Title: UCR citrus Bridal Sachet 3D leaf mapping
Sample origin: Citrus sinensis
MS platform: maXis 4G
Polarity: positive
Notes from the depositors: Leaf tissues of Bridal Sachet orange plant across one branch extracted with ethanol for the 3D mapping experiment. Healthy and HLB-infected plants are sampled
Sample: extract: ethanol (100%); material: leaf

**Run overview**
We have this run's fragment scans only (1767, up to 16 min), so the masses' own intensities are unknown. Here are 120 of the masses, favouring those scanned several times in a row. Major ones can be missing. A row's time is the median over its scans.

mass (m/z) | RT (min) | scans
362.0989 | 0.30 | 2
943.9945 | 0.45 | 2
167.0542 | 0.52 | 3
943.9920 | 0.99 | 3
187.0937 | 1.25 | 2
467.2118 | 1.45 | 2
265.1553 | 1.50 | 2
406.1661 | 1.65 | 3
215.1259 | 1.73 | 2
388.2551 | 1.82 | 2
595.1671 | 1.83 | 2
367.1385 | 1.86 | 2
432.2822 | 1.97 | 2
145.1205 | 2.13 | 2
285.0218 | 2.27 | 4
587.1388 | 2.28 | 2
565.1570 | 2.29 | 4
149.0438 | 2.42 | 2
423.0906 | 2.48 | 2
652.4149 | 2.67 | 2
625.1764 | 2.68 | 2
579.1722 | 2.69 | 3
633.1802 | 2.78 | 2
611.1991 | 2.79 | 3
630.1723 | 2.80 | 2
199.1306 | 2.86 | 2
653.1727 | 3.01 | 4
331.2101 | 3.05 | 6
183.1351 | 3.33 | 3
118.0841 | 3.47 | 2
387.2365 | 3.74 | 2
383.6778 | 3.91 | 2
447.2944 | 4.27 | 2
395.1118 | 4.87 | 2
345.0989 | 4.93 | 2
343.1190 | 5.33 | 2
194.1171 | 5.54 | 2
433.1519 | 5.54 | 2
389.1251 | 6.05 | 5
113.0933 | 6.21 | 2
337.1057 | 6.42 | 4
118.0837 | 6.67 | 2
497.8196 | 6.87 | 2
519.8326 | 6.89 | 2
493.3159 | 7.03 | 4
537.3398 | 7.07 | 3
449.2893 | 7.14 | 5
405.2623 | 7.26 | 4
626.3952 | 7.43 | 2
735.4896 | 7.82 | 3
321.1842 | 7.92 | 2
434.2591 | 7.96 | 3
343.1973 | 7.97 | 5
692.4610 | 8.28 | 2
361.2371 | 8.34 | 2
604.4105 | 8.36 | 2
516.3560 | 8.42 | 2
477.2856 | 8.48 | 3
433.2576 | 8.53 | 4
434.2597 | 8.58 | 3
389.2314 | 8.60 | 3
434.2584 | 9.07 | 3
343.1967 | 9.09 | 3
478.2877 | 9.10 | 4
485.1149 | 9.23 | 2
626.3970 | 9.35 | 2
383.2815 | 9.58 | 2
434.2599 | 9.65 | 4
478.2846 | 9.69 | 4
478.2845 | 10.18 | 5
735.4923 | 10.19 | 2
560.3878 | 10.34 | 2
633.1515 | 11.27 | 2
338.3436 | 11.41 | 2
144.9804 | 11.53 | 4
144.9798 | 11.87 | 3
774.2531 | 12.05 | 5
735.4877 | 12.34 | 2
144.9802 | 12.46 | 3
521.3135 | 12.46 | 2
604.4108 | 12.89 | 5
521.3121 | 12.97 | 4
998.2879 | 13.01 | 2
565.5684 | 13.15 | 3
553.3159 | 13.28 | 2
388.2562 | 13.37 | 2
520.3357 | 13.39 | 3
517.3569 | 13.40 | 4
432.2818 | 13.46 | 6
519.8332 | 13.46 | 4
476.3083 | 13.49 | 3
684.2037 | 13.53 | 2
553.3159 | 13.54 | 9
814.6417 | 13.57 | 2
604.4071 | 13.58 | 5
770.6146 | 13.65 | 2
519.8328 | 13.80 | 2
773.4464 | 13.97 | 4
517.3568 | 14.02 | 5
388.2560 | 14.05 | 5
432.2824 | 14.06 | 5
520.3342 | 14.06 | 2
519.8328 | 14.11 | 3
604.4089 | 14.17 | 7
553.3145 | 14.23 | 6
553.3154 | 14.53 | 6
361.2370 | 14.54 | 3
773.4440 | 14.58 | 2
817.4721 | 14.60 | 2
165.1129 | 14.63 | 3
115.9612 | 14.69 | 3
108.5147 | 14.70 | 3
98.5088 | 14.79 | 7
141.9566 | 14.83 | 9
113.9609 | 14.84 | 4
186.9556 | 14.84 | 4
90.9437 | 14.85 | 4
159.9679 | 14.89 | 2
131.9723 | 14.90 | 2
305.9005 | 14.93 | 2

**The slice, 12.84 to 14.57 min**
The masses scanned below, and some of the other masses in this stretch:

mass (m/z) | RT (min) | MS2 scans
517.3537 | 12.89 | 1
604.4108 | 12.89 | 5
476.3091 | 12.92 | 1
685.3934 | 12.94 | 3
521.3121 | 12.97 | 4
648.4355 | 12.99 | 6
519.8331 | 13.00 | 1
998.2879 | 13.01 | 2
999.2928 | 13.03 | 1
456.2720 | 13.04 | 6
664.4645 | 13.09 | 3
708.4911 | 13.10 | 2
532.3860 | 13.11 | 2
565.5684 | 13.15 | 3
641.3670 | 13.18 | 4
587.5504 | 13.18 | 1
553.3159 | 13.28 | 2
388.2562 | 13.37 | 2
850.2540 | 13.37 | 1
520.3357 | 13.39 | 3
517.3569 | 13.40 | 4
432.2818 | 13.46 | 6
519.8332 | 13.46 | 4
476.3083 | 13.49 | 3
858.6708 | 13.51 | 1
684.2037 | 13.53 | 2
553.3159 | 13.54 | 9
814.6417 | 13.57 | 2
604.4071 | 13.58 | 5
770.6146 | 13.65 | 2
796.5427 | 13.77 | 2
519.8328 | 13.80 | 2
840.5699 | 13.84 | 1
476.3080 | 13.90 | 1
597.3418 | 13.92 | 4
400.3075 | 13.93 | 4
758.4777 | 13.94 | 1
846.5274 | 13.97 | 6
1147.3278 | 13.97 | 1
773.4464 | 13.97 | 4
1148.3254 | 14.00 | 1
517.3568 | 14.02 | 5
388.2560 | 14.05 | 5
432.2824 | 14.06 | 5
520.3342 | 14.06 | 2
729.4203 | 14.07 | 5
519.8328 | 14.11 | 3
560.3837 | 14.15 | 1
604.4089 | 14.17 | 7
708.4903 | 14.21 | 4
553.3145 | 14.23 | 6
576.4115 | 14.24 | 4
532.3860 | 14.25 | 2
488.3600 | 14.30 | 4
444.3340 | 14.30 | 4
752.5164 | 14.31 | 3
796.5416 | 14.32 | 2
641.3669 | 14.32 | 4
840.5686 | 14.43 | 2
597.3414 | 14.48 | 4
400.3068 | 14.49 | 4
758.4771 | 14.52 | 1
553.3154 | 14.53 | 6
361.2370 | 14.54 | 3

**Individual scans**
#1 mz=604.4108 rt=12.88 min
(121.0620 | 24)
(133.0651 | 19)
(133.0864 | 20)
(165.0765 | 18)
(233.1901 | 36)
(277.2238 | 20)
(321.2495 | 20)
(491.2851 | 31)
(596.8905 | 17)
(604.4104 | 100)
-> Tentative composition C32H59O10+. What was isolated is the M+1 isotope of that ion.

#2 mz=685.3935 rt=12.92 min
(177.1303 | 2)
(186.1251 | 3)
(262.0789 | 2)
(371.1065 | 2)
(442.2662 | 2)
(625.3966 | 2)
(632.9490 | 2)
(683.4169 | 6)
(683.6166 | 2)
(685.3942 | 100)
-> Ion formula C34H62KO11+; adduct and structure open. Another ion of the same compound would help confirm this.

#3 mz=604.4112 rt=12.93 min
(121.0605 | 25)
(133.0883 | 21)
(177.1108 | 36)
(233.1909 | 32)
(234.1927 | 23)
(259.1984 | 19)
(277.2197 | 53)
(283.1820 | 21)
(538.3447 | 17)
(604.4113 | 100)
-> Tentative composition C32H59O10+. What was isolated is the M+1 isotope of that ion.

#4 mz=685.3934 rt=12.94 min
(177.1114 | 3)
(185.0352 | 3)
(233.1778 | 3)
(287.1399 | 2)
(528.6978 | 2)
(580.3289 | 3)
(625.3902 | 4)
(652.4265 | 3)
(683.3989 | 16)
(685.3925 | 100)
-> Ion formula C34H62KO11+; adduct and structure open. Another ion of the same compound would help confirm this.

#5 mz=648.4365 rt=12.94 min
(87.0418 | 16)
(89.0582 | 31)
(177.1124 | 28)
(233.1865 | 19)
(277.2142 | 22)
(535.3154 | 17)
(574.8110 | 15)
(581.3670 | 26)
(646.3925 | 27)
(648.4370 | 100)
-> Tentative composition C34H63O11+. What was isolated is the M+1 isotope of that ion.

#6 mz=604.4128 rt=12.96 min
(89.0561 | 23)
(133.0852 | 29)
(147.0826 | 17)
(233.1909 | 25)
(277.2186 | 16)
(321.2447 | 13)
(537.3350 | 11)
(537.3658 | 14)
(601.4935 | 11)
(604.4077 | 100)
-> Tentative composition C32H59O10+. What was isolated is the M+1 isotope of that ion.

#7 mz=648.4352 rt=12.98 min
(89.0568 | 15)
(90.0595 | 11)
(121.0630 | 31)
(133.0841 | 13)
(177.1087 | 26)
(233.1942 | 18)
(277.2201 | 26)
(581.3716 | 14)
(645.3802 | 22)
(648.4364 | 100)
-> Tentative composition C34H63O11+. What was isolated is the M+1 isotope of that ion.

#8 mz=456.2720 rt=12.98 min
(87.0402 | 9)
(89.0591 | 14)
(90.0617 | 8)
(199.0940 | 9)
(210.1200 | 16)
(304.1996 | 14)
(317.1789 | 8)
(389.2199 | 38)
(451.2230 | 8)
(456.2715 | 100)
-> By mass alone: 89.0591 C4H9O2+.

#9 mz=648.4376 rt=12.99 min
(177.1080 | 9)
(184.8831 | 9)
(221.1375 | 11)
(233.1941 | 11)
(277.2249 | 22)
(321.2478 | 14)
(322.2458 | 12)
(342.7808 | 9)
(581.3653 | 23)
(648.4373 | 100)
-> Tentative composition C34H63O11+. What was isolated is the M+1 isotope of that ion.

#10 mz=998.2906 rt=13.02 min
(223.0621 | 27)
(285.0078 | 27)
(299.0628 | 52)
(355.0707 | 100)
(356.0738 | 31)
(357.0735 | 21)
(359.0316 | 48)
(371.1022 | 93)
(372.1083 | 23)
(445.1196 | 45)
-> Likely siloxane background ion. Confidence 0.95.

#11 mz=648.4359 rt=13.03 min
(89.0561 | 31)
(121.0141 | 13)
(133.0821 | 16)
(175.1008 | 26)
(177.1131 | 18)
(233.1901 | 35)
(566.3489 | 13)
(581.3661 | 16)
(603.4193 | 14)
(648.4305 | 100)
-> Tentative composition C34H63O11+. What was isolated is the M+1 isotope of that ion.

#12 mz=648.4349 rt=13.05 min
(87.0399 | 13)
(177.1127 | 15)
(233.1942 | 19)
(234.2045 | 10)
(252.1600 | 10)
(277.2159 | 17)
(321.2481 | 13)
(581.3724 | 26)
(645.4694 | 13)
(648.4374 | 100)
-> Tentative composition C34H63O11+. What was isolated is the M+1 isotope of that ion.

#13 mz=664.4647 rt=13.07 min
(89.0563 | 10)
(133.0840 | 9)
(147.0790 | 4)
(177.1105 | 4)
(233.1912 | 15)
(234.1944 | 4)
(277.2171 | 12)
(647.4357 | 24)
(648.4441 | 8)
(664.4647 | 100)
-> [M+NH4]+ of C34H62O11; best candidate, uncertain: Oxtoxynol-10, CC(C)(C)CC(C)(C)c1ccc(OCCOCCOCCOCCOCCOCCOCCOCCOCCOCCO)cc1. Confidence 0.60. Class: Benzene and substituted derivatives.
Structure candidates for C34H62O11 [M+NH4]+, most likely first:
- Oxtoxynol-10, CC(C)(C)CC(C)(C)c1ccc(OCCOCCOCCOCCOCCOCCOCCOCCOCCOCCO)cc1, p=0.60
- CCCCCCCCc1ccc(OCCOCCOCCOCCOCCOCCOCCOCCOCCOCCO)cc1, p=0.10
- CCCCCC(C)(C)c1ccc(OCCOCCOCCOCCOCCOCCOCCOCCOCCOCCO)cc1, p=0.04
- other, p=0.26
Peak formulas, by exact mass:
- 147.0790 C10H11O+
- 277.2171 C18H29O2+
- 647.4357 C34H63O11+ loss of NH3
- 664.4647 C34H66NO11+ precursor

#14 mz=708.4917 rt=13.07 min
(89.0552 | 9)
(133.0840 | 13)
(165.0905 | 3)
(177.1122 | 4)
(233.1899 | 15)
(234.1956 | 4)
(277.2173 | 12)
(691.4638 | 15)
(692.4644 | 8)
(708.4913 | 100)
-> [M+NH4]+ of C36H66O12; best candidate, uncertain: Octoxynol-11, CC(C)(C)CC(C)(C)c1ccc(OCCOCCOCCOCCOCCOCCOCCOCCOCCOCCOCCO)cc1. Confidence 0.51.
Structure candidates for C36H66O12 [M+NH4]+, most likely first:
- Octoxynol-11, CC(C)(C)CC(C)(C)c1ccc(OCCOCCOCCOCCOCCOCCOCCOCCOCCOCCOCCO)cc1, p=0.51
- CCCCCCCCc1ccc(OCCOCCOCCOCCOCCOCCOCCOCCOCCOCCOCCO)cc1, p=0.11
- other, p=0.38
Peak formulas, by exact mass:
- 165.0905 C10H13O2+
- 277.2173 C18H29O2+
- 691.4638 C36H67O12+ loss of NH3
- 708.4913 C36H70NO12+ precursor

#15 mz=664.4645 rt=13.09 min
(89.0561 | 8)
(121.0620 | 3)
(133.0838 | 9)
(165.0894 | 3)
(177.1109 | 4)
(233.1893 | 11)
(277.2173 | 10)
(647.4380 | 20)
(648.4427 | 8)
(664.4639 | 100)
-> [M+NH4]+ of C34H62O11; best candidate, uncertain: Oxtoxynol-10, CC(C)(C)CC(C)(C)c1ccc(OCCOCCOCCOCCOCCOCCOCCOCCOCCOCCO)cc1. Confidence 0.60. Class: Benzene and substituted derivatives.
Structure candidates for C34H62O11 [M+NH4]+, most likely first:
- Oxtoxynol-10, CC(C)(C)CC(C)(C)c1ccc(OCCOCCOCCOCCOCCOCCOCCOCCOCCOCCO)cc1, p=0.60
- CCCCCCCCc1ccc(OCCOCCOCCOCCOCCOCCOCCOCCOCCOCCO)cc1, p=0.10
- CCCCCC(C)(C)c1ccc(OCCOCCOCCOCCOCCOCCOCCOCCOCCOCCO)cc1, p=0.04
- other, p=0.26
Peak formulas, by exact mass:
- 165.0894 C10H13O2+
- 277.2173 C18H29O2+
- 647.4380 C34H63O11+ loss of NH3
- 664.4639 C34H66NO11+ precursor

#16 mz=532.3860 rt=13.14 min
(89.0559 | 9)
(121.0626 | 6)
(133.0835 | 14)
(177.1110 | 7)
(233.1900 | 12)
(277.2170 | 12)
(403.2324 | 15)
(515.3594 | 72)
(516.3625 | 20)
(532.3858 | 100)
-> Likely CC(C)(C)CC(C)(C)c1ccc(OCCOCCOCCOCCOCCOCCOCCO)cc1 (C28H50O8, [M+NH4]+). Confidence 0.76.
Structure candidates for C28H50O8 [M+NH4]+, most likely first:
- CC(C)(C)CC(C)(C)c1ccc(OCCOCCOCCOCCOCCOCCOCCO)cc1, p=0.76
- CCCCCC(C)(C)c1ccc(OCCOCCOCCOCCOCCOCCOCCO)cc1, p=0.04
- other, p=0.20
Peak formulas, by exact mass:
- 277.2170 C18H29O2+
- 403.2324 C20H35O8+
- 515.3594 C28H51O8+ loss of NH3
- 532.3858 C28H54NO8+ precursor

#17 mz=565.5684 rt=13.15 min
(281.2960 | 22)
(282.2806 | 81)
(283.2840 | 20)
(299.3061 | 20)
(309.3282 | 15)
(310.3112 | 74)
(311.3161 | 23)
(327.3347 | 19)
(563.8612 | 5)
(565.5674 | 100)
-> Likely N-[2-(hexadecanoylamino)ethyl]octadecanamide, CCCCCCCCCCCCCCCCCC(=O)NCCNC(=O)CCCCCCCCCCCCCCC or a close isomer (C36H72N2O2, [M+H]+). Confidence 0.72.
Peak formulas, by exact mass:
- 281.2960 C18H37N2+
- 282.2806 C18H36NO+
- 299.3061 C18H39N2O+
- 309.3282 C20H41N2+
- 310.3112 C20H40NO+
- 327.3347 C20H43N2O+
- 565.5674 C36H73N2O2+ precursor

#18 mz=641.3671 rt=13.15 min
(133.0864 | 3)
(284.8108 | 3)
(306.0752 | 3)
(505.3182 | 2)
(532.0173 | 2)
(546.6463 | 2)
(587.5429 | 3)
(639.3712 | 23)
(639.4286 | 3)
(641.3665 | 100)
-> Ion formula C32H58KO10+; adduct and structure open. Another ion of the same compound would help confirm this.

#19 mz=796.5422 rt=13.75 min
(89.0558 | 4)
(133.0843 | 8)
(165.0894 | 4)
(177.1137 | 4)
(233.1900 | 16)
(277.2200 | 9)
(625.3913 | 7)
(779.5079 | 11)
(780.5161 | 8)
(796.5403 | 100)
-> Tentative composition C40H78NO14+. Confidence 0.85.
Peak formulas, by exact mass:
- 165.0894 C10H13O2+
- 779.5079 C40H75O14+ loss of NH3
- 796.5403 C40H78NO14+ precursor

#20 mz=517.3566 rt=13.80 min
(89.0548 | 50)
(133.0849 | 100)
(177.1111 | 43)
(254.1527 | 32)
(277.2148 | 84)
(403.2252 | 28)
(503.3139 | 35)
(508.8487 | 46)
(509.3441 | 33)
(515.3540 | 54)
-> Tentative composition C28H51O8+. What was isolated is the M+2 isotope of that ion.

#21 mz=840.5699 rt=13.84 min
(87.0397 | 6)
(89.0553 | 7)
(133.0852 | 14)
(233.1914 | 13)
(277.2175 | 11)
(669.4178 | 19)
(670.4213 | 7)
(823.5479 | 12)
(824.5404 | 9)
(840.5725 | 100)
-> Ion formula C42H82NO15+; adduct and structure open.

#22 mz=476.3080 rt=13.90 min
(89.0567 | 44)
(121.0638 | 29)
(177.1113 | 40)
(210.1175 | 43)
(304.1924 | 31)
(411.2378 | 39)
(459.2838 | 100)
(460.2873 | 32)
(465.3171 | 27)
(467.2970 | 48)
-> Tentative composition C20H46NO11+. A better scan would help confirm this.

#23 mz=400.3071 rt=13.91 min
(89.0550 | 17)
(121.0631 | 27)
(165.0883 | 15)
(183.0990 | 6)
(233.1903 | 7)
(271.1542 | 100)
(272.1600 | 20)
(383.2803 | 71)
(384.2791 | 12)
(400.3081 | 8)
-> [M+NH4]+ of C22H38O5; best candidate, uncertain: Triton X-45(n=4), CC(C)(C)CC(C)(C)c1ccc(OCCOCCOCCOCCO)cc1. Confidence 0.66.
Structure candidates for C22H38O5 [M+NH4]+, most likely first:
- Triton X-45(n=4), CC(C)(C)CC(C)(C)c1ccc(OCCOCCOCCOCCO)cc1, p=0.66
- CCCCCC(C)(C)c1ccc(OCCOCCOCCOCCO)cc1, p=0.03
- other, p=0.31
Peak formulas, by exact mass:
- 271.1542 C14H23O5+
- 383.2803 C22H39O5+ loss of NH3
- 400.3081 C22H42NO5+ precursor

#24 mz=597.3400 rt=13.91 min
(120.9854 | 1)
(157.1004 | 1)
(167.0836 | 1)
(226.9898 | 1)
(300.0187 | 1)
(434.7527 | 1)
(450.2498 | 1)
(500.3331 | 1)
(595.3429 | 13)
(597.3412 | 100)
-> Ion formula C30H54KO9+; adduct and structure open. Another ion of the same compound would help confirm this.

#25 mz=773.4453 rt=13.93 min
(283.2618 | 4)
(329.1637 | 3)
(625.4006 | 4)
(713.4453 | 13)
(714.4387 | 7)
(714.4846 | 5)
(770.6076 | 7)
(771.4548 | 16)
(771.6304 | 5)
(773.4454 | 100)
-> Tentative composition C41H66NaO12+. A better scan would help confirm this.

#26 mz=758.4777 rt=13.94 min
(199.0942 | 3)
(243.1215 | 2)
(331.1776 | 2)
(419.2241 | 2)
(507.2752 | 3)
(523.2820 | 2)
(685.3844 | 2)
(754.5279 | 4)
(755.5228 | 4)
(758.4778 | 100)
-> Ion formula C32H72NO18+; adduct and structure open. Another ion of the same compound would help confirm this.

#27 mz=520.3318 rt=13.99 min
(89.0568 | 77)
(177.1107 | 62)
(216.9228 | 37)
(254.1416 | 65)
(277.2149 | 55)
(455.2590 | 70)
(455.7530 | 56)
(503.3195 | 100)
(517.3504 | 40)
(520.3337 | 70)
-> Tentative composition C22H50NO12+. A better scan would help confirm this. Some main peaks are unassigned, so the spectrum may be mixed.

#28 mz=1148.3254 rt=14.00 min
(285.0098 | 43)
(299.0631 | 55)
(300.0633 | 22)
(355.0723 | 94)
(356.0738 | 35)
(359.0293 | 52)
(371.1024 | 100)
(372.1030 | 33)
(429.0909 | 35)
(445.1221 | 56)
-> Likely siloxane background ion. Confidence 0.95.

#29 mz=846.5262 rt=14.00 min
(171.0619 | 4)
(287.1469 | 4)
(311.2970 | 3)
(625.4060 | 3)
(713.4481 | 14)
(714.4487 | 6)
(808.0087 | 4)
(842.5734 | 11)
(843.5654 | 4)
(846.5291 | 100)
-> Ion formula C36H80NO20+; adduct and structure open. Another ion of the same compound would help confirm this.

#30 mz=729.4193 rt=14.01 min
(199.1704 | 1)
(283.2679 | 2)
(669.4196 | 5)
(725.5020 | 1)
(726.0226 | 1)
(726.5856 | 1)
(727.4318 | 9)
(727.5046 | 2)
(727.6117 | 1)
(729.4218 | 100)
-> Ion formula C36H66KO12+; adduct and structure open. Another ion of the same compound would help confirm this.

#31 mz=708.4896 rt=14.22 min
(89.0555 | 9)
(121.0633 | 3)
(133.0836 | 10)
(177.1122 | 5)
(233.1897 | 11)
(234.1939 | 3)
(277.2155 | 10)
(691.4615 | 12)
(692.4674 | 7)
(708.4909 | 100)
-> [M+NH4]+ of C36H66O12; best candidate, uncertain: Octoxynol-11, CC(C)(C)CC(C)(C)c1ccc(OCCOCCOCCOCCOCCOCCOCCOCCOCCOCCOCCO)cc1. Confidence 0.51.
Structure candidates for C36H66O12 [M+NH4]+, most likely first:
- Octoxynol-11, CC(C)(C)CC(C)(C)c1ccc(OCCOCCOCCOCCOCCOCCOCCOCCOCCOCCOCCO)cc1, p=0.51
- CCCCCCCCc1ccc(OCCOCCOCCOCCOCCOCCOCCOCCOCCOCCOCCO)cc1, p=0.11
- other, p=0.38
Peak formulas, by exact mass:
- 277.2155 C18H29O2+
- 691.4615 C36H67O12+ loss of NH3

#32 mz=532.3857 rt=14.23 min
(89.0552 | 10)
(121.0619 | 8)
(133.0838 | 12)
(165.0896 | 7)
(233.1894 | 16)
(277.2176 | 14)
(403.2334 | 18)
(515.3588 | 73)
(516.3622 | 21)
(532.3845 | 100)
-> Likely CC(C)(C)CC(C)(C)c1ccc(OCCOCCOCCOCCOCCOCCOCCO)cc1 (C28H50O8, [M+NH4]+). Confidence 0.76. Class: Benzene and substituted derivatives.
Structure candidates for C28H50O8 [M+NH4]+, most likely first:
- CC(C)(C)CC(C)(C)c1ccc(OCCOCCOCCOCCOCCOCCOCCO)cc1, p=0.76
- CCCCCC(C)(C)c1ccc(OCCOCCOCCOCCOCCOCCOCCO)cc1, p=0.04
- other, p=0.20
Peak formulas, by exact mass:
- 165.0896 C10H13O2+
- 277.2176 C18H29O2+
- 403.2334 C20H35O8+
- 515.3588 C28H51O8+ loss of NH3
- 532.3845 C28H54NO8+ precursor

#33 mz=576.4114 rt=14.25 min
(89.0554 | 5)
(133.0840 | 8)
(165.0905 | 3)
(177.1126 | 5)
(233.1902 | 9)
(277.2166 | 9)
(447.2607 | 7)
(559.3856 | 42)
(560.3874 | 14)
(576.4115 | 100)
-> Likely Anapoe-X-114, CC(C)(C)CC(C)(C)c1ccc(OCCOCCOCCOCCOCCOCCOCCOCCO)cc1 (C30H54O9, [M+NH4]+). Confidence 0.75.
Structure candidates for C30H54O9 [M+NH4]+, most likely first:
- Anapoe-X-114, CC(C)(C)CC(C)(C)c1ccc(OCCOCCOCCOCCOCCOCCOCCOCCO)cc1, p=0.75
- CCCCCCCCc1ccc(OCCOCCOCCOCCOCCOCCOCCOCCO)cc1, p=0.04
- other, p=0.21
Peak formulas, by exact mass:
- 165.0905 C10H13O2+
- 277.2166 C18H29O2+
- 447.2607 C22H39O9+
- 559.3856 C30H55O9+ loss of NH3
- 576.4115 C30H58NO9+ precursor

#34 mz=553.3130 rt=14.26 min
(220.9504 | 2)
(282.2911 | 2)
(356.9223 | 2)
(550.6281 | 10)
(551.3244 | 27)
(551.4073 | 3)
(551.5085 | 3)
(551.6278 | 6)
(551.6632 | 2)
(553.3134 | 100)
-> Ion formula C28H50KO8+; adduct and structure open. Another ion of the same compound would help confirm this.

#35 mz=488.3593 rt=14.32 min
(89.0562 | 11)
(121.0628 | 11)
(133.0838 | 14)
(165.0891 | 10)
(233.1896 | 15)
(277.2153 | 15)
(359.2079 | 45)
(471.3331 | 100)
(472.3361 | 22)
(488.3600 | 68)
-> Likely CC(C)(C)CC(C)(C)c1ccc(OCCOCCOCCOCCOCCOCCO)cc1 (C26H46O7, [M+NH4]+). Confidence 0.77.
Structure candidates for C26H46O7 [M+NH4]+, most likely first:
- CC(C)(C)CC(C)(C)c1ccc(OCCOCCOCCOCCOCCOCCO)cc1, p=0.77
- other, p=0.23
Peak formulas, by exact mass:
- 165.0891 C10H13O2+
- 359.2079 C18H31O7+
- 471.3331 C26H47O7+ loss of NH3
- 488.3600 C26H50NO7+ precursor

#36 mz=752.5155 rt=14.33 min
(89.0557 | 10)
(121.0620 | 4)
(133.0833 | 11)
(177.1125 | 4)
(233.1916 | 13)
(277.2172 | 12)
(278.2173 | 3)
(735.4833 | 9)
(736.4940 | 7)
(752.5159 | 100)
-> Ion formula C38H74NO13+; adduct and structure open. A better scan would help confirm this.

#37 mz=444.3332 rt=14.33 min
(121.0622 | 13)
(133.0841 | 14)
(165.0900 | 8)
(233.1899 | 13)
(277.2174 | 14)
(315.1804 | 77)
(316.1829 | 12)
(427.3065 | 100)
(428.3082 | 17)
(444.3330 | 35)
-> Likely CC(C)(C)CC(C)(C)c1ccc(OCCOCCOCCOCCOCCO)cc1 (C24H42O6, [M+NH4]+). Confidence 0.75.
Structure candidates for C24H42O6 [M+NH4]+, most likely first:
- CC(C)(C)CC(C)(C)c1ccc(OCCOCCOCCOCCOCCO)cc1, p=0.75
- CCCCCC(C)(C)c1ccc(OCCOCCOCCOCCOCCO)cc1, p=0.05
- other, p=0.20
Peak formulas, by exact mass:
- 165.0900 C10H13O2+
- 315.1804 C16H27O6+
- 427.3065 C24H43O6+ loss of NH3
- 444.3330 C24H46NO6+ precursor

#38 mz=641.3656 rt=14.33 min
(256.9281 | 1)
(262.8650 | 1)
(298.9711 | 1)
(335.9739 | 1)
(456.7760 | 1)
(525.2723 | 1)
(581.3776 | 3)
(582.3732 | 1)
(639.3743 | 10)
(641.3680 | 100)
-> Ion formula C32H58KO10+; adduct and structure open. Another ion of the same compound would help confirm this.

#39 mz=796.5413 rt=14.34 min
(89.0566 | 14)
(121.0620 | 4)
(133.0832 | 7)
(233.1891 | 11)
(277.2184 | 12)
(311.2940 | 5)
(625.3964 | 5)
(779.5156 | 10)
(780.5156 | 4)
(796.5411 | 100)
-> Tentative composition C40H78NO14+. A better scan would help confirm this.

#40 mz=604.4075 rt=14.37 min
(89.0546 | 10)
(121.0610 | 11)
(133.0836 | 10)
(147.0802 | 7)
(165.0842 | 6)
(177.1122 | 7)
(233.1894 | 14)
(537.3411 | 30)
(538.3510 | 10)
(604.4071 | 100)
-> Tentative composition C28H62NO10S+. The call may need more than this one scan.

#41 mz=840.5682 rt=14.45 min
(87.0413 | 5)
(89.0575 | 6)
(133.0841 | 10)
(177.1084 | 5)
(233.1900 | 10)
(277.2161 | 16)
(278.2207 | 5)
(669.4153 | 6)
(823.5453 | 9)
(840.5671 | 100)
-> Tentative composition C42H82NO15+. Confidence 0.57.
Structure candidates for C42H78O15 [M+NH4]+, most likely first:
- Triton X-100.14, CC(C)(C)CC(C)(C)c1ccc(OCCOCCOCCOCCOCCOCCOCCOCCOCCOCCOCCOCCOCCOCCO)cc1, p=0.06
- CCCCCCCCc1ccc(OCCOCCOCCOCCOCCOCCOCCOCCOCCOCCOCCOCCOCCOCCO)cc1, p=0.06
- other, p=0.88
Peak formulas, by exact mass:
- 277.2161 C18H29O2+
- 823.5453 C42H79O15+ loss of NH3
- 840.5671 C42H82NO15+ precursor

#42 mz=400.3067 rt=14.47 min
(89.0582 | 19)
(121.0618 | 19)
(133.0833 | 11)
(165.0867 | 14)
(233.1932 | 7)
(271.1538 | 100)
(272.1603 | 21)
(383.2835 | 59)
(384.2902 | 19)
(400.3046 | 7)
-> [M+NH4]+ of C22H38O5; best candidate, uncertain: Triton X-45(n=4), CC(C)(C)CC(C)(C)c1ccc(OCCOCCOCCOCCO)cc1. A better scan would help confirm this. Confidence 0.59.
Structure candidates for C22H38O5 [M+NH4]+, most likely first:
- Triton X-45(n=4), CC(C)(C)CC(C)(C)c1ccc(OCCOCCOCCOCCO)cc1, p=0.59
- other, p=0.41
Peak formulas, by exact mass:
- 271.1538 C14H23O5+
- 400.3046 C22H42NO5+ precursor

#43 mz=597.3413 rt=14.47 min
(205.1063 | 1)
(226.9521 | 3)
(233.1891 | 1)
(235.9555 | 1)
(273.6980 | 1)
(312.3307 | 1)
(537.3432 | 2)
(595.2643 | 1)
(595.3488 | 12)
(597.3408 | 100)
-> Ion formula C30H54KO9+; adduct and structure open. Another ion of the same compound would help confirm this.

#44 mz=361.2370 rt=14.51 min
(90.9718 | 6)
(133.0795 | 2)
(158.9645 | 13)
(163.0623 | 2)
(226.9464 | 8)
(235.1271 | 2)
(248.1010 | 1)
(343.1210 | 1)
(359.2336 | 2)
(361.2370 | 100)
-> Tentative composition C20H34NaO4+. A better scan would help confirm this.

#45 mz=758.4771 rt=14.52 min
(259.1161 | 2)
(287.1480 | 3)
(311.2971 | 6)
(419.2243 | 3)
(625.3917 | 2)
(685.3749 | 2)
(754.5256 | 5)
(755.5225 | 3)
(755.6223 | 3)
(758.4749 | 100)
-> Ion formula C32H72NO18+; adduct and structure open. Another ion of the same compound would help confirm this.

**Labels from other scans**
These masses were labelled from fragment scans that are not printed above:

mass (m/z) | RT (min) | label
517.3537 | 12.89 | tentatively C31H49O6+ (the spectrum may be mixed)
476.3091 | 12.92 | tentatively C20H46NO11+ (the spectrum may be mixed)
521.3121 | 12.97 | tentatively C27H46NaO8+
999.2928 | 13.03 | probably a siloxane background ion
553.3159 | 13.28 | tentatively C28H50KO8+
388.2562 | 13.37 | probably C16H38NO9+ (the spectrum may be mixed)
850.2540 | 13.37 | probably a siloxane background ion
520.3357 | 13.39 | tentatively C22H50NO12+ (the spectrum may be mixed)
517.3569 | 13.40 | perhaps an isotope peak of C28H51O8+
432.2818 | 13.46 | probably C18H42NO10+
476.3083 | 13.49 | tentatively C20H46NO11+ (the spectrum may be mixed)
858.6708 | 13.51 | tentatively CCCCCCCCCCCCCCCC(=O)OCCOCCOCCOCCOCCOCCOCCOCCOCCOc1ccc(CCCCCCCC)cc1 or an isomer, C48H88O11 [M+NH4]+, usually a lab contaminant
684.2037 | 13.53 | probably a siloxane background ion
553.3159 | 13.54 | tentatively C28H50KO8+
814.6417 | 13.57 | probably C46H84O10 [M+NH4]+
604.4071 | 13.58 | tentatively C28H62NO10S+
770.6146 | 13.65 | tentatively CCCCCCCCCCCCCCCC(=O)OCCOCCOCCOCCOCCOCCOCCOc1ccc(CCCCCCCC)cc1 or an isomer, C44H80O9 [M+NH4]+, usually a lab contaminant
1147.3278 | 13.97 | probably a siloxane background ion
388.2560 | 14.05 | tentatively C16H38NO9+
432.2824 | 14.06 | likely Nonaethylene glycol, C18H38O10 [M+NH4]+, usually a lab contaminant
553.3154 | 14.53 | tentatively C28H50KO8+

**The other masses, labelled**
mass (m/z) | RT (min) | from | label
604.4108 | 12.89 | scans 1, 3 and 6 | perhaps an isotope peak of C32H59O10+
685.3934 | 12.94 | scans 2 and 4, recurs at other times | probably C34H62KO11+ (perhaps background, or a peak's tail)
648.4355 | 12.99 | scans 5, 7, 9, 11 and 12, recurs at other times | perhaps an isotope peak of C34H63O11+ (perhaps background, or a peak's tail)
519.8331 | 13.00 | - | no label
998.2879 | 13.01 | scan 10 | probably a siloxane background ion
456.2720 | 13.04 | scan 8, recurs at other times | no label (perhaps background, or a peak's tail)
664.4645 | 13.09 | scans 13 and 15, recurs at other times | tentatively Oxtoxynol-10, C34H62O11 [M+NH4]+, usually a lab contaminant (perhaps background, or a peak's tail)
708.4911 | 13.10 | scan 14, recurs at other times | tentatively Octoxynol-11, C36H66O12 [M+NH4]+, usually a lab contaminant (perhaps background, or a peak's tail)
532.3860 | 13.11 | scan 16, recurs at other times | likely CC(C)(C)CC(C)(C)c1ccc(OCCOCCOCCOCCOCCOCCOCCO)cc1, C28H50O8 [M+NH4]+, usually a lab contaminant (perhaps background, or a peak's tail)
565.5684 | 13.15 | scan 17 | likely N-[2-(hexadecanoylamino)ethyl]octadecanamide or an isomer, C36H72N2O2 [M+H]+, usually a lab contaminant
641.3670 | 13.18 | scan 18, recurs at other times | probably C32H58KO10+ (perhaps background, or a peak's tail)
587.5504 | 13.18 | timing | probably [M+Na]+ of the molecule that gives 565.5684 (likely N-[2-(hexadecanoylamino)ethyl]octadecanamide or an isomer), usually a lab contaminant
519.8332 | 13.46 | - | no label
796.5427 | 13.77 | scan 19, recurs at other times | tentatively C40H78NO14+ (perhaps background, or a peak's tail)
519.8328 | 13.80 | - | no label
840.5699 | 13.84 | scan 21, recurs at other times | probably C42H82NO15+ (perhaps background, or a peak's tail)
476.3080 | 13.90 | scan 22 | tentatively C20H46NO11+
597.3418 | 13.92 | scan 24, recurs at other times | probably C30H54KO9+ (perhaps background, or a peak's tail)
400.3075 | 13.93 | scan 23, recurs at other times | tentatively Triton X-45(n=4), C22H38O5 [M+NH4]+, usually a lab contaminant (perhaps background, or a peak's tail)
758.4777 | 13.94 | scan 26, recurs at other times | probably C32H72NO18+ (perhaps background, or a peak's tail)
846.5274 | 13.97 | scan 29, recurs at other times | probably C36H80NO20+ (perhaps background, or a peak's tail)
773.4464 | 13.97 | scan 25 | tentatively C41H66NaO12+
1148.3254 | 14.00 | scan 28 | probably a siloxane background ion
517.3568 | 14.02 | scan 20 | perhaps an isotope peak of C28H51O8+
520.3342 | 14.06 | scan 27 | tentatively C22H50NO12+ (the spectrum may be mixed)
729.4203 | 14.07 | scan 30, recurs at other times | probably C36H66KO12+ (perhaps background, or a peak's tail)
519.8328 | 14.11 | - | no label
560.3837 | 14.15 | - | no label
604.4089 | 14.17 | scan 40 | tentatively C28H62NO10S+
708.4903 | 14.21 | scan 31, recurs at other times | tentatively Octoxynol-11, C36H66O12 [M+NH4]+, usually a lab contaminant (perhaps background, or a peak's tail)
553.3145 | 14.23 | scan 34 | probably C28H50KO8+
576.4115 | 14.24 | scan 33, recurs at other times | likely Anapoe-X-114, C30H54O9 [M+NH4]+, usually a lab contaminant (perhaps background, or a peak's tail)
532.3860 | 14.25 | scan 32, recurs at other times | likely CC(C)(C)CC(C)(C)c1ccc(OCCOCCOCCOCCOCCOCCOCCO)cc1, C28H50O8 [M+NH4]+, usually a lab contaminant (perhaps background, or a peak's tail)
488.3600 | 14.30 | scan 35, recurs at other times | likely CC(C)(C)CC(C)(C)c1ccc(OCCOCCOCCOCCOCCOCCO)cc1, C26H46O7 [M+NH4]+, usually a lab contaminant (perhaps background, or a peak's tail)
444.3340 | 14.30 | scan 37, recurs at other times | likely CC(C)(C)CC(C)(C)c1ccc(OCCOCCOCCOCCOCCO)cc1, C24H42O6 [M+NH4]+, usually a lab contaminant (perhaps background, or a peak's tail)
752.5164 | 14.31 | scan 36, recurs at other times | probably C38H74NO13+ (perhaps background, or a peak's tail)
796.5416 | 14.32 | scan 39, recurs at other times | tentatively C40H78NO14+ (perhaps background, or a peak's tail)
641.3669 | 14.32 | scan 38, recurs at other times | probably C32H58KO10+ (perhaps background, or a peak's tail)
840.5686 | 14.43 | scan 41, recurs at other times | tentatively C42H82NO15+ (perhaps background, or a peak's tail)
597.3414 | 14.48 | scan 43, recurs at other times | probably C30H54KO9+ (perhaps background, or a peak's tail)
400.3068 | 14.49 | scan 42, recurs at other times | tentatively Triton X-45(n=4), C22H38O5 [M+NH4]+, usually a lab contaminant (perhaps background, or a peak's tail)
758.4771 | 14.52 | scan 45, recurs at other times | probably C32H72NO18+ (perhaps background, or a peak's tail)
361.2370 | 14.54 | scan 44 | tentatively C20H34NaO4+

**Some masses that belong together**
- At 13.15 min, 2 masses probably come from one molecule, likely N-[2-(hexadecanoylamino)ethyl]octadecanamide or an isomer (C36H72N2O2), usually a lab contaminant: 565.5684 [M+H]+ and 587.5504 [M+Na]+.